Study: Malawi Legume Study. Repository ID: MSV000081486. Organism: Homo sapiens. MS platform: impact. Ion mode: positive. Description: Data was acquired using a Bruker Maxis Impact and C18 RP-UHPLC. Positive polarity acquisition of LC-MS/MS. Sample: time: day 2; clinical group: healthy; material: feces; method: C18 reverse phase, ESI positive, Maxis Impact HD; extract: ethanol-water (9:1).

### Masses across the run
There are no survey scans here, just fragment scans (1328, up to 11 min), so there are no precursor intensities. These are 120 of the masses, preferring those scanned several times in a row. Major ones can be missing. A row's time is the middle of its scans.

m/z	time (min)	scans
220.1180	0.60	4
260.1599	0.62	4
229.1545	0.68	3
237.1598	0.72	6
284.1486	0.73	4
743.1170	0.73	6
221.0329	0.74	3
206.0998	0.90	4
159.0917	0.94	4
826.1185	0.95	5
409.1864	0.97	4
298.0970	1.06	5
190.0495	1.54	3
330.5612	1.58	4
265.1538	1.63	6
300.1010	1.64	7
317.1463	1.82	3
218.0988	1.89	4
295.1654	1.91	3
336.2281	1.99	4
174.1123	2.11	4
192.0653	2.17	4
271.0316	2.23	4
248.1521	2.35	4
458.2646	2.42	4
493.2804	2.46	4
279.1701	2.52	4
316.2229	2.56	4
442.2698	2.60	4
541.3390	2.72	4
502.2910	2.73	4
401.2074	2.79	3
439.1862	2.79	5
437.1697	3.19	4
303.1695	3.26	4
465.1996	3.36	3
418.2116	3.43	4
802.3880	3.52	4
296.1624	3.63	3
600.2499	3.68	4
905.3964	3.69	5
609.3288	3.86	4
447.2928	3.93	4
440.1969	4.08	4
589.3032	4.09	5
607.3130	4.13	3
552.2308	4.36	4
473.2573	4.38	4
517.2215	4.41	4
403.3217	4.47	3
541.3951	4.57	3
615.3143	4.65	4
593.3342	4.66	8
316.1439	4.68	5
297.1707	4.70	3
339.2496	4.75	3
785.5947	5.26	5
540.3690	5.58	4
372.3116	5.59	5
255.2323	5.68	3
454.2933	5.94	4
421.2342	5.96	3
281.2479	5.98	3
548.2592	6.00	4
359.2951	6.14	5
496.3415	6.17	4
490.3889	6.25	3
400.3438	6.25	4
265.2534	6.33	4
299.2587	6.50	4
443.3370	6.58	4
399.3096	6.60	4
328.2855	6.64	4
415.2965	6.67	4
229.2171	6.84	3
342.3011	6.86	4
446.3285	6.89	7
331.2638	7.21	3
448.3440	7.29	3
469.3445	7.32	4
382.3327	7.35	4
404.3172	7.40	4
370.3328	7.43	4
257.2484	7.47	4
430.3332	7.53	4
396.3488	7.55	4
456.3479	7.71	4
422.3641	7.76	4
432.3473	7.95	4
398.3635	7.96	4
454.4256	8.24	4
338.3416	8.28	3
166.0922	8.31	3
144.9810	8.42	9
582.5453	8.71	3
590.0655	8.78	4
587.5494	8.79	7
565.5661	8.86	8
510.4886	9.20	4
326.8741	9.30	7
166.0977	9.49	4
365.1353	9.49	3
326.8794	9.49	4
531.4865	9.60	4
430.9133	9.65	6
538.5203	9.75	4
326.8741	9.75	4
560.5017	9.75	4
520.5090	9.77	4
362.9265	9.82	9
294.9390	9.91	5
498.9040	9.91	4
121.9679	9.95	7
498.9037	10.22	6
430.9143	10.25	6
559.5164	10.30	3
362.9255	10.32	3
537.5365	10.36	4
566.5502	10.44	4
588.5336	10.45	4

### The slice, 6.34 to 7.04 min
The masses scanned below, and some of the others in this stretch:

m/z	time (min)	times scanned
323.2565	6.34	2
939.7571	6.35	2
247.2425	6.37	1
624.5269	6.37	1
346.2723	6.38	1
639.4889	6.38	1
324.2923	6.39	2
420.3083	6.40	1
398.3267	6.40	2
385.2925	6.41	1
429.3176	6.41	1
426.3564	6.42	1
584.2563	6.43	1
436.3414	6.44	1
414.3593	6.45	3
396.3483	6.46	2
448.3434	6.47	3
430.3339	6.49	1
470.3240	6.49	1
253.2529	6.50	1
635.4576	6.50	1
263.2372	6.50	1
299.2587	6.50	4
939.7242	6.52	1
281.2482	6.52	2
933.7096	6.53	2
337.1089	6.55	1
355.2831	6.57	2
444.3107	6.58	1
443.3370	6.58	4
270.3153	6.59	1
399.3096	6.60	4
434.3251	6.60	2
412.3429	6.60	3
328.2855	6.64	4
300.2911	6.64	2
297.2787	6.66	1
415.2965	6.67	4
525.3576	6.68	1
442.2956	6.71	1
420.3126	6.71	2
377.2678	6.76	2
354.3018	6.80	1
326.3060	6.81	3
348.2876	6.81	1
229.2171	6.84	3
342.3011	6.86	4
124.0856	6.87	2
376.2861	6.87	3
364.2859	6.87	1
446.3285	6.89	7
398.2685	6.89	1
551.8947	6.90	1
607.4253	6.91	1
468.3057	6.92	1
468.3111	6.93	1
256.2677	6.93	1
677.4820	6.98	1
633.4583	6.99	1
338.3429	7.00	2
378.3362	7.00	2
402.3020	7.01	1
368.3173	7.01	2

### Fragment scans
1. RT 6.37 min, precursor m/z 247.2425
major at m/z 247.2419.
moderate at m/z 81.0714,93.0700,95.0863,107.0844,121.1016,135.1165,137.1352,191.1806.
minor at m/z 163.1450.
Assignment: The ion is C18H31+. This scan alone may not settle the call.
Peak assignments:
  93.0700 C7H9+
  95.0863 C7H11+
  121.1016 C9H13+
  135.1165 C10H15+
  191.1806 C14H23+ (loss of C4H8)
  247.2419 C18H31+ precursor

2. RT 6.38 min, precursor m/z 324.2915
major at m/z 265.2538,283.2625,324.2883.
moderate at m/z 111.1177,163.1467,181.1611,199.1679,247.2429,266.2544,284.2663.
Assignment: Tentative composition C20H38NO2+.
Peak assignments:
  111.1177 C8H15+
  247.2429 C18H31+ (loss of C2H7NO2)
  265.2538 C18H33O+ (loss of C2H5NO)
  283.2625 C18H35O2+ (loss of C2H3N)
  324.2883 C20H38NO2+ precursor

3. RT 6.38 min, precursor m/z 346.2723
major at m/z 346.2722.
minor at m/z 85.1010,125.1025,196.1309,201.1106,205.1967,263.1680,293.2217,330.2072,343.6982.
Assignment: Tentative composition C22H36NO2+. This scan alone may not settle the call.

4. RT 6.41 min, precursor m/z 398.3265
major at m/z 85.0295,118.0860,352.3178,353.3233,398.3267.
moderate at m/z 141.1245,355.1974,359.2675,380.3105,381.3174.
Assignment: Tentative composition C23H44NO4+.

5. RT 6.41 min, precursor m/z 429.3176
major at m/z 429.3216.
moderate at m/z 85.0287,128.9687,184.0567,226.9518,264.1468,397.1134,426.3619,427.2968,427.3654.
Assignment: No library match. Formula: undetermined. Low-mass fragments fit 85.0287 C4H5O2+.

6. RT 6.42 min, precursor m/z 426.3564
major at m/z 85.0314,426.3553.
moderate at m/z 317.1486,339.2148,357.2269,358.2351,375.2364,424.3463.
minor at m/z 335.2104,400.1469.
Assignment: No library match. Formula: undetermined.

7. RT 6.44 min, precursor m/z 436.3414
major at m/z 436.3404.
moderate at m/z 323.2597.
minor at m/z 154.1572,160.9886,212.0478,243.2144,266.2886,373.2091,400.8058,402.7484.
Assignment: Tentative composition C26H46NO4+. This scan alone may not settle the call.

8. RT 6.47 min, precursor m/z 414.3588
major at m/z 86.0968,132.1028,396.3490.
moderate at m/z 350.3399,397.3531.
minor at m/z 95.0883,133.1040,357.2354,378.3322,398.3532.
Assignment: The ion is C24H48NO4+. Class: Carboxylic acids and derivatives.
Peak assignments:
  86.0968 C5H12N+
  132.1028 C6H14NO2+
  396.3490 C24H46NO3+ (loss of H2O)

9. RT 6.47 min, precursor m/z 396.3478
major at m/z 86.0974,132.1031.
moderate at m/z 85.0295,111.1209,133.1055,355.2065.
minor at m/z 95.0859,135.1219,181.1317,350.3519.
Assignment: Likely the lipid FA 18:1 amide of leucine (C24H45NO3, [M+H]+).
Peak assignments:
  85.0295 C4H5O2+
  86.0974 C5H12N+
  95.0859 C7H11+
  132.1031 C6H14NO2+

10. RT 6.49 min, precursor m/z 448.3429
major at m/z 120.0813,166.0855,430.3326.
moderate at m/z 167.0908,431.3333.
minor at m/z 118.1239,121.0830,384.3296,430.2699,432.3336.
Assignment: The ion is C27H46NO4+. Class: Carboxylic acids and derivatives.
Peak assignments:
  120.0813 C8H10N+
  166.0855 C9H12NO2+
  430.3326 C27H44NO3+ (loss of H2O)

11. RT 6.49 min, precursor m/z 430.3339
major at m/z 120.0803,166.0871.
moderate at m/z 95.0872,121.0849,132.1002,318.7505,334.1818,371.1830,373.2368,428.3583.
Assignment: The ion is C27H44NO3+.
Peak assignments:
  120.0803 C8H10N+
  166.0871 C9H12NO2+

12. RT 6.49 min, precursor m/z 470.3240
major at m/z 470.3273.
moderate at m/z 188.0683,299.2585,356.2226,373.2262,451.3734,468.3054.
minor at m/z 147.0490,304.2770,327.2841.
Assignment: Tentative composition C27H45NNaO4+. Another ion of the same compound would help confirm this.
Peak assignments:
  188.0683 C9H11NNaO2+
  299.2585 C18H35O3+
  356.2226 C20H31NNaO3+
  373.2262 C20H32NNaO4+•
  470.3273 C27H45NNaO4+ precursor

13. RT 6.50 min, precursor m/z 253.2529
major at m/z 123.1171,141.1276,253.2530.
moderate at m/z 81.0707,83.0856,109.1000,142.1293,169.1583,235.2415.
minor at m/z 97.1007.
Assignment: The ion is C17H33O+.
Peak assignments:
  81.0707 C6H9+
  83.0856 C6H11+
  97.1007 C7H13+
  123.1171 C9H15+
  141.1276 C9H17O+
  169.1583 C11H21O+ (loss of C6H12)
  235.2415 C17H31+ (loss of H2O)
  253.2530 C17H33O+ precursor

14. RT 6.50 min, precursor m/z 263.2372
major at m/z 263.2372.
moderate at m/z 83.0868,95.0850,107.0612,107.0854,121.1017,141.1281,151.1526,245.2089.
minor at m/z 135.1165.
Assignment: The ion is C18H31O+.
Peak assignments:
  83.0868 C6H11+
  95.0850 C7H11+
  107.0854 C8H11+
  121.1017 C9H13+
  135.1165 C10H15+
  141.1281 C9H17O+
  263.2372 C18H31O+ precursor

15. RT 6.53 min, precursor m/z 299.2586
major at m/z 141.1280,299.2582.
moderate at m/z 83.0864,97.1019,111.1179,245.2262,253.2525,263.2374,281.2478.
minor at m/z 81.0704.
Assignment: The ion is C18H35O3+.
Peak assignments:
  81.0704 C6H9+
  83.0864 C6H11+
  97.1019 C7H13+
  111.1179 C8H15+
  141.1280 C9H17O+
  245.2262 C18H29+ (loss of 3 H2O)
  253.2525 C17H33O+ (loss of CH2O2)
  263.2374 C18H31O+ (loss of 2 H2O)
  281.2478 C18H33O2+ (loss of H2O)
  299.2582 C18H35O3+ precursor

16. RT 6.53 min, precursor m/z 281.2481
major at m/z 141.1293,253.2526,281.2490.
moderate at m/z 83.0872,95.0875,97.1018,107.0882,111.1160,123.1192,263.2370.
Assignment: The ion is C18H33O2+. This scan alone may not settle the call.

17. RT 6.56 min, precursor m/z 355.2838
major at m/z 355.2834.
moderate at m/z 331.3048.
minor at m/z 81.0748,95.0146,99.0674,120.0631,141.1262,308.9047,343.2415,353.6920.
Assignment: Tentative composition C21H39O4+. This scan alone may not settle the call.

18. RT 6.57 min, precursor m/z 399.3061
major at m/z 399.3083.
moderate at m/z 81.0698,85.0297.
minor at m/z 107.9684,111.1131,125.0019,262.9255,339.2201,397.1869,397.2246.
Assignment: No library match. Formula: undetermined. Low-mass fragments fit 85.0297 C4H5O2+, 81.0698 C6H9+.

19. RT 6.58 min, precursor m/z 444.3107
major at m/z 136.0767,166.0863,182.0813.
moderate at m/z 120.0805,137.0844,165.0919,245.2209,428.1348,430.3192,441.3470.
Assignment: A weak lead: FA 18:2 amide of tyrosine, C27H41NO4, [M+H]+.

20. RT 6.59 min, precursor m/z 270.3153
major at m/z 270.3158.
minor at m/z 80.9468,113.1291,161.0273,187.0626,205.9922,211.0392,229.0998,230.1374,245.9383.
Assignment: Tentative composition C18H40N+.

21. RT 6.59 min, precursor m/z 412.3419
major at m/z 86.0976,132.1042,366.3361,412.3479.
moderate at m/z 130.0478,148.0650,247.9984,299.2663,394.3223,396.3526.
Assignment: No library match. Formula: undetermined. Precursor loses CH2O2 to 366.3361. Low-mass fragments fit 86.0976 C5H12N+. Often a marker: 86.0976 (leucine or isoleucine immonium); isomers are possible.

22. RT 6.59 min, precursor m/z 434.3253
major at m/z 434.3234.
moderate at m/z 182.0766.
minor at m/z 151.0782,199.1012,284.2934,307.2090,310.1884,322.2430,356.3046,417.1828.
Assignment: Tentative composition C24H45NNaO4+. Another ion of the same compound would help confirm this.

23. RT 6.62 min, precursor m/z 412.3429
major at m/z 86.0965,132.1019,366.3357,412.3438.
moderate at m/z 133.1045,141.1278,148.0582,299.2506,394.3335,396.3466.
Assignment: The ion is C24H46NO4+. Class: Carboxylic acids and derivatives.
Peak assignments:
  86.0965 C5H12N+
  132.1019 C6H14NO2+
  141.1278 C9H17O+
  366.3357 C23H44NO2+ (loss of CH2O2)
  394.3335 C24H44NO3+ (loss of H2O)
  412.3438 C24H46NO4+ precursor

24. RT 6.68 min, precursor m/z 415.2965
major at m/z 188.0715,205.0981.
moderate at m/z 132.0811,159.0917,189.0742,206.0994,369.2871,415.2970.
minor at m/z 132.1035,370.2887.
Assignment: [M+H]+ of C25H38N2O3. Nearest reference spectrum Trp-C14:0, CCCCCCCCCCCCCC(=O)NC(Cc1c[nH]c2ccccc12)C(=O)O; the fit is partial, so an isomer is as likely. Chain isomers are possible.
Peak assignments:
  132.0811 C9H10N+
  159.0917 C10H11N2+
  188.0715 C11H10NO2+
  205.0981 C11H13N2O2+
  415.2970 C25H39N2O3+ precursor

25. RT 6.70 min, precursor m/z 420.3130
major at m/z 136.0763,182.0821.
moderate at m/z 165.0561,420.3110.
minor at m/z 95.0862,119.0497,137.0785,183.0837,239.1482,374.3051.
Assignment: Tentative: Tyr-C16:0 (C25H41NO4, [M+H]+), CCCCCCCCCCCCCCCC(=O)NC(Cc1ccc(O)cc1)C(=O)O, or a close isomer. Branching and double-bond position are not determined by this spectrum.
Peak assignments:
  95.0862 C7H11+
  119.0497 C8H7O+
  136.0763 C8H10NO+
  165.0561 C9H9O3+
  182.0821 C9H12NO3+
  420.3110 C25H42NO4+ precursor

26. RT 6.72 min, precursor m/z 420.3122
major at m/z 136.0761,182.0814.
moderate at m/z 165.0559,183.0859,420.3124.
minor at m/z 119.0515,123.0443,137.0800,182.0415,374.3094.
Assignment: [M+H]+, C25H41NO4, c1cc(O)ccc1CC(NC(=O)CCCCCCCCCCCCCCC)C(=O)O, Tyr-C16:0 [level 2] Chain isomers are possible. Belongs to Carboxylic acids and derivatives.
Peak assignments:
  123.0443 C7H7O2+
  136.0761 C8H10NO+
  165.0559 C9H9O3+
  182.0814 C9H12NO3+
  420.3124 C25H42NO4+ precursor

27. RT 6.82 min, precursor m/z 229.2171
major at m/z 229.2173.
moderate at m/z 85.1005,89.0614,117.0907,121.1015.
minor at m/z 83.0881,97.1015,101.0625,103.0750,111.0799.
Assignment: The ion is C14H29O2+. Class: Fatty Acyls.
Peak assignments:
  85.1005 C6H13+
  97.1015 C7H13+
  103.0750 C5H11O2+
  111.0799 C7H11O+
  117.0907 C6H13O2+
  121.1015 C9H13+
  229.2173 C14H29O2+ precursor

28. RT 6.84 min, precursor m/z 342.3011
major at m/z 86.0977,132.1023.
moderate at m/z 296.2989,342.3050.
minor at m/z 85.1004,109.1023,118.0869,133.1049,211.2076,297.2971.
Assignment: C20H40NO3+; most likely C20H39NO3 as [M+H]+. No structure assigned. Class: Carboxylic acids and derivatives.
Peak assignments:
  86.0977 C5H12N+
  118.0869 C5H12NO2+
  132.1023 C6H14NO2+
  211.2076 C14H27O+
  342.3050 C20H40NO3+ precursor

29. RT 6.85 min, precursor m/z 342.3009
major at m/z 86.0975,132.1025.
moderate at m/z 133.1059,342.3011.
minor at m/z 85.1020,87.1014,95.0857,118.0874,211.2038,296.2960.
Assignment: C20H40NO3+; most likely C20H39NO3 as [M+H]+. No structure assigned. Class: Carboxylic acids and derivatives.
Peak assignments:
  86.0975 C5H12N+
  118.0874 C5H12NO2+
  132.1025 C6H14NO2+
  296.2960 C19H38NO+ (loss of CH2O2)
  342.3011 C20H40NO3+ precursor

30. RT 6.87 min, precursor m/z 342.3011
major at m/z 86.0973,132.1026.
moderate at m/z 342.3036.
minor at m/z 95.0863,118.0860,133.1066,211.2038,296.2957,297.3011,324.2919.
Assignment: C20H40NO3+; most likely C20H39NO3 as [M+H]+. No structure assigned. Class: Carboxylic acids and derivatives.
Peak assignments:
  86.0973 C5H12N+
  118.0860 C5H12NO2+
  132.1026 C6H14NO2+
  296.2957 C19H38NO+ (loss of CH2O2)
  324.2919 C20H38NO2+ (loss of H2O)
  342.3036 C20H40NO3+ precursor

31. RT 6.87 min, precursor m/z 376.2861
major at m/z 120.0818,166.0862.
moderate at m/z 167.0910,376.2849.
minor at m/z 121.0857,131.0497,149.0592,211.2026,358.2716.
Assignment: [M+H]+ of C23H37NO3; a weak lead is N-Tetradecanoylphenylalanine, CCCCCCCCCCCCCC(=O)NC(Cc1ccccc1)C(=O)O or something close to it. Class: Carboxylic acids and derivatives.
Peak assignments:
  120.0818 C8H10N+
  166.0862 C9H12NO2+
  376.2849 C23H38NO3+ precursor

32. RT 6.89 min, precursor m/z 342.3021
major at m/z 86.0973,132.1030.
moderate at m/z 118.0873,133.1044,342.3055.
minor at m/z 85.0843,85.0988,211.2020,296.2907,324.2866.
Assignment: C20H40NO3+; most likely C20H39NO3 as [M+H]+. No structure assigned. Class: Carboxylic acids and derivatives.
Peak assignments:
  86.0973 C5H12N+
  118.0873 C5H12NO2+
  132.1030 C6H14NO2+

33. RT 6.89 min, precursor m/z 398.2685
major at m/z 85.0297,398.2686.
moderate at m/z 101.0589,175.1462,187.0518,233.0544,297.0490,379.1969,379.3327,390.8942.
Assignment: Comes out with scan 31, and together they fit one molecule, C23H37NO3, as [M+H]+ there and [M+Na]+ here. The ion is then C23H37NNaO3+.

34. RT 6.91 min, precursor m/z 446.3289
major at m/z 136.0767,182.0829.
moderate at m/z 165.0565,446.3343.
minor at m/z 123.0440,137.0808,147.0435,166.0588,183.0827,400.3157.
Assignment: The ion is C27H44NO4+.
Peak assignments:
  123.0440 C7H7O2+
  136.0767 C8H10NO+
  147.0435 C9H7O2+
  182.0829 C9H12NO3+

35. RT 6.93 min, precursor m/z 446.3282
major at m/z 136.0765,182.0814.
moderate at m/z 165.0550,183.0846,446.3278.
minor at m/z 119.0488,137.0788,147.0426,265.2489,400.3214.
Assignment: The ion is C27H44NO4+. Class: Carboxylic acids and derivatives.
Peak assignments:
  136.0765 C8H10NO+
  165.0550 C9H9O3+
  182.0814 C9H12NO3+
  400.3214 C26H42NO2+ (loss of CH2O2)
  446.3278 C27H44NO4+ precursor

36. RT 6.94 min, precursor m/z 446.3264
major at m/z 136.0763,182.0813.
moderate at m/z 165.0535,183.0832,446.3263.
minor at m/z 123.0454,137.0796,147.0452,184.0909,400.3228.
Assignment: The ion is C27H44NO4+. Class: Carboxylic acids and derivatives.
Peak assignments:
  123.0454 C7H7O2+
  136.0763 C8H10NO+
  147.0452 C9H7O2+
  182.0813 C9H12NO3+

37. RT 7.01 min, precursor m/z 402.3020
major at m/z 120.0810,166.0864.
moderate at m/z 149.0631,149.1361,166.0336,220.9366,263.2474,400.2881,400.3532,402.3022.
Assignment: Likely the lipid FA 16:1 amide of phenylalanine (C25H39NO3, [M+H]+).
Peak assignments:
  120.0810 C8H10N+
  166.0864 C9H12NO2+
  402.3022 C25H40NO3+ precursor

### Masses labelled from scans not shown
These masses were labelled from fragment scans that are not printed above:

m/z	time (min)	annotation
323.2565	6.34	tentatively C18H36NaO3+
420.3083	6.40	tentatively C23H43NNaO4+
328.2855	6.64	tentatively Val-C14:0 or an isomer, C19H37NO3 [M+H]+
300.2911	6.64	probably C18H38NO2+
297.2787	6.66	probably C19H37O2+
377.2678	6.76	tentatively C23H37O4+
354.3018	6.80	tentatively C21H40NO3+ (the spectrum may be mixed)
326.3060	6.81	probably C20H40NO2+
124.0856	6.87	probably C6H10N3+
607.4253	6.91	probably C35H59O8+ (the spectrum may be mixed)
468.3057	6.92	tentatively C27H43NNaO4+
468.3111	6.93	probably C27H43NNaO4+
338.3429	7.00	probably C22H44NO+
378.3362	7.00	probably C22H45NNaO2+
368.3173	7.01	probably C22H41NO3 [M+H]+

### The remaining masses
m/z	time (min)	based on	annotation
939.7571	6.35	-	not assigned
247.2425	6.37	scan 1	probably C18H31+
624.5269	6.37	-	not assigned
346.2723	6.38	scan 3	tentatively C22H36NO2+
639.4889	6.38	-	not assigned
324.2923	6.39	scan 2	tentatively C20H38NO2+
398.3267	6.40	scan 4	tentatively C23H44NO4+
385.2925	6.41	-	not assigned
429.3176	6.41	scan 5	not assigned
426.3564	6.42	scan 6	not assigned
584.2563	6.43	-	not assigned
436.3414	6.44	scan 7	tentatively C26H46NO4+
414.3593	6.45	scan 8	C24H48NO4+
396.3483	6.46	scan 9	likely FA 18:1 amide of leucine, C24H45NO3 [M+H]+
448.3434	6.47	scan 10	C27H46NO4+
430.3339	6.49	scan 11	C27H44NO3+
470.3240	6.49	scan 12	tentatively C27H45NNaO4+
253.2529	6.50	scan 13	C17H33O+
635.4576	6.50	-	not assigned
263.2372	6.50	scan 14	C18H31O+
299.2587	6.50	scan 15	C18H35O3+
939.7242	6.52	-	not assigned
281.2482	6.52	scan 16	probably C18H33O2+
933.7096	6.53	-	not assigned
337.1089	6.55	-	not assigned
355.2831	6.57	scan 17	tentatively C21H39O4+
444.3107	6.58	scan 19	tentatively FA 18:2 amide of tyrosine, C27H41NO4 [M+H]+
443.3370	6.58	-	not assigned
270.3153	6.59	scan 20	tentatively C18H40N+
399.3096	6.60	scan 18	not assigned
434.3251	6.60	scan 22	tentatively C24H45NNaO4+
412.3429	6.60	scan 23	C24H46NO4+
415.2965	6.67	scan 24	tentatively Trp-C14:0 or an isomer, C25H38N2O3 [M+H]+
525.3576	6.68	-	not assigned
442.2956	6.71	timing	probably [M+Na]+ of the molecule that gives 420.3126 (putatively Tyr-C16:0 or an isomer)
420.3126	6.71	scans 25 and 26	putatively Tyr-C16:0 or an isomer, C25H41NO4 [M+H]+
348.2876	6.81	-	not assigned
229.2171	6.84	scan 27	C14H29O2+
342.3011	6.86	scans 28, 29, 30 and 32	probably C20H39NO3 [M+H]+
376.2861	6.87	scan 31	tentatively N-Tetradecanoylphenylalanine or an isomer, C23H37NO3 [M+H]+
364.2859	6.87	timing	probably [M+Na]+ of the molecule that gives 342.3011 (C20H39NO3)
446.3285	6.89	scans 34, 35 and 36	C27H44NO4+
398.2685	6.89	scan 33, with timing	probably [M+Na]+ of the molecule that gives 376.2861 (tentatively N-Tetradecanoylphenylalanine or an isomer)
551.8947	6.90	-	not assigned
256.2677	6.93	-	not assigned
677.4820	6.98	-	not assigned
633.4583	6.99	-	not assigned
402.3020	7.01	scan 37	likely FA 16:1 amide of phenylalanine, C25H39NO3 [M+H]+

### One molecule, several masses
- At 6.71 min, 2 masses probably come from one molecule, putatively Tyr-C16:0 or an isomer (C25H41NO4): 420.3126 [M+H]+ and 442.2956 [M+Na]+.
- At 6.86 min, 2 masses probably come from one molecule, C20H39NO3: 342.3011 [M+H]+ and 364.2859 [M+Na]+.
- At 6.87 min, 2 masses probably come from one molecule, tentatively N-Tetradecanoylphenylalanine or an isomer (C23H37NO3): 376.2861 [M+H]+ and 398.2685 [M+Na]+.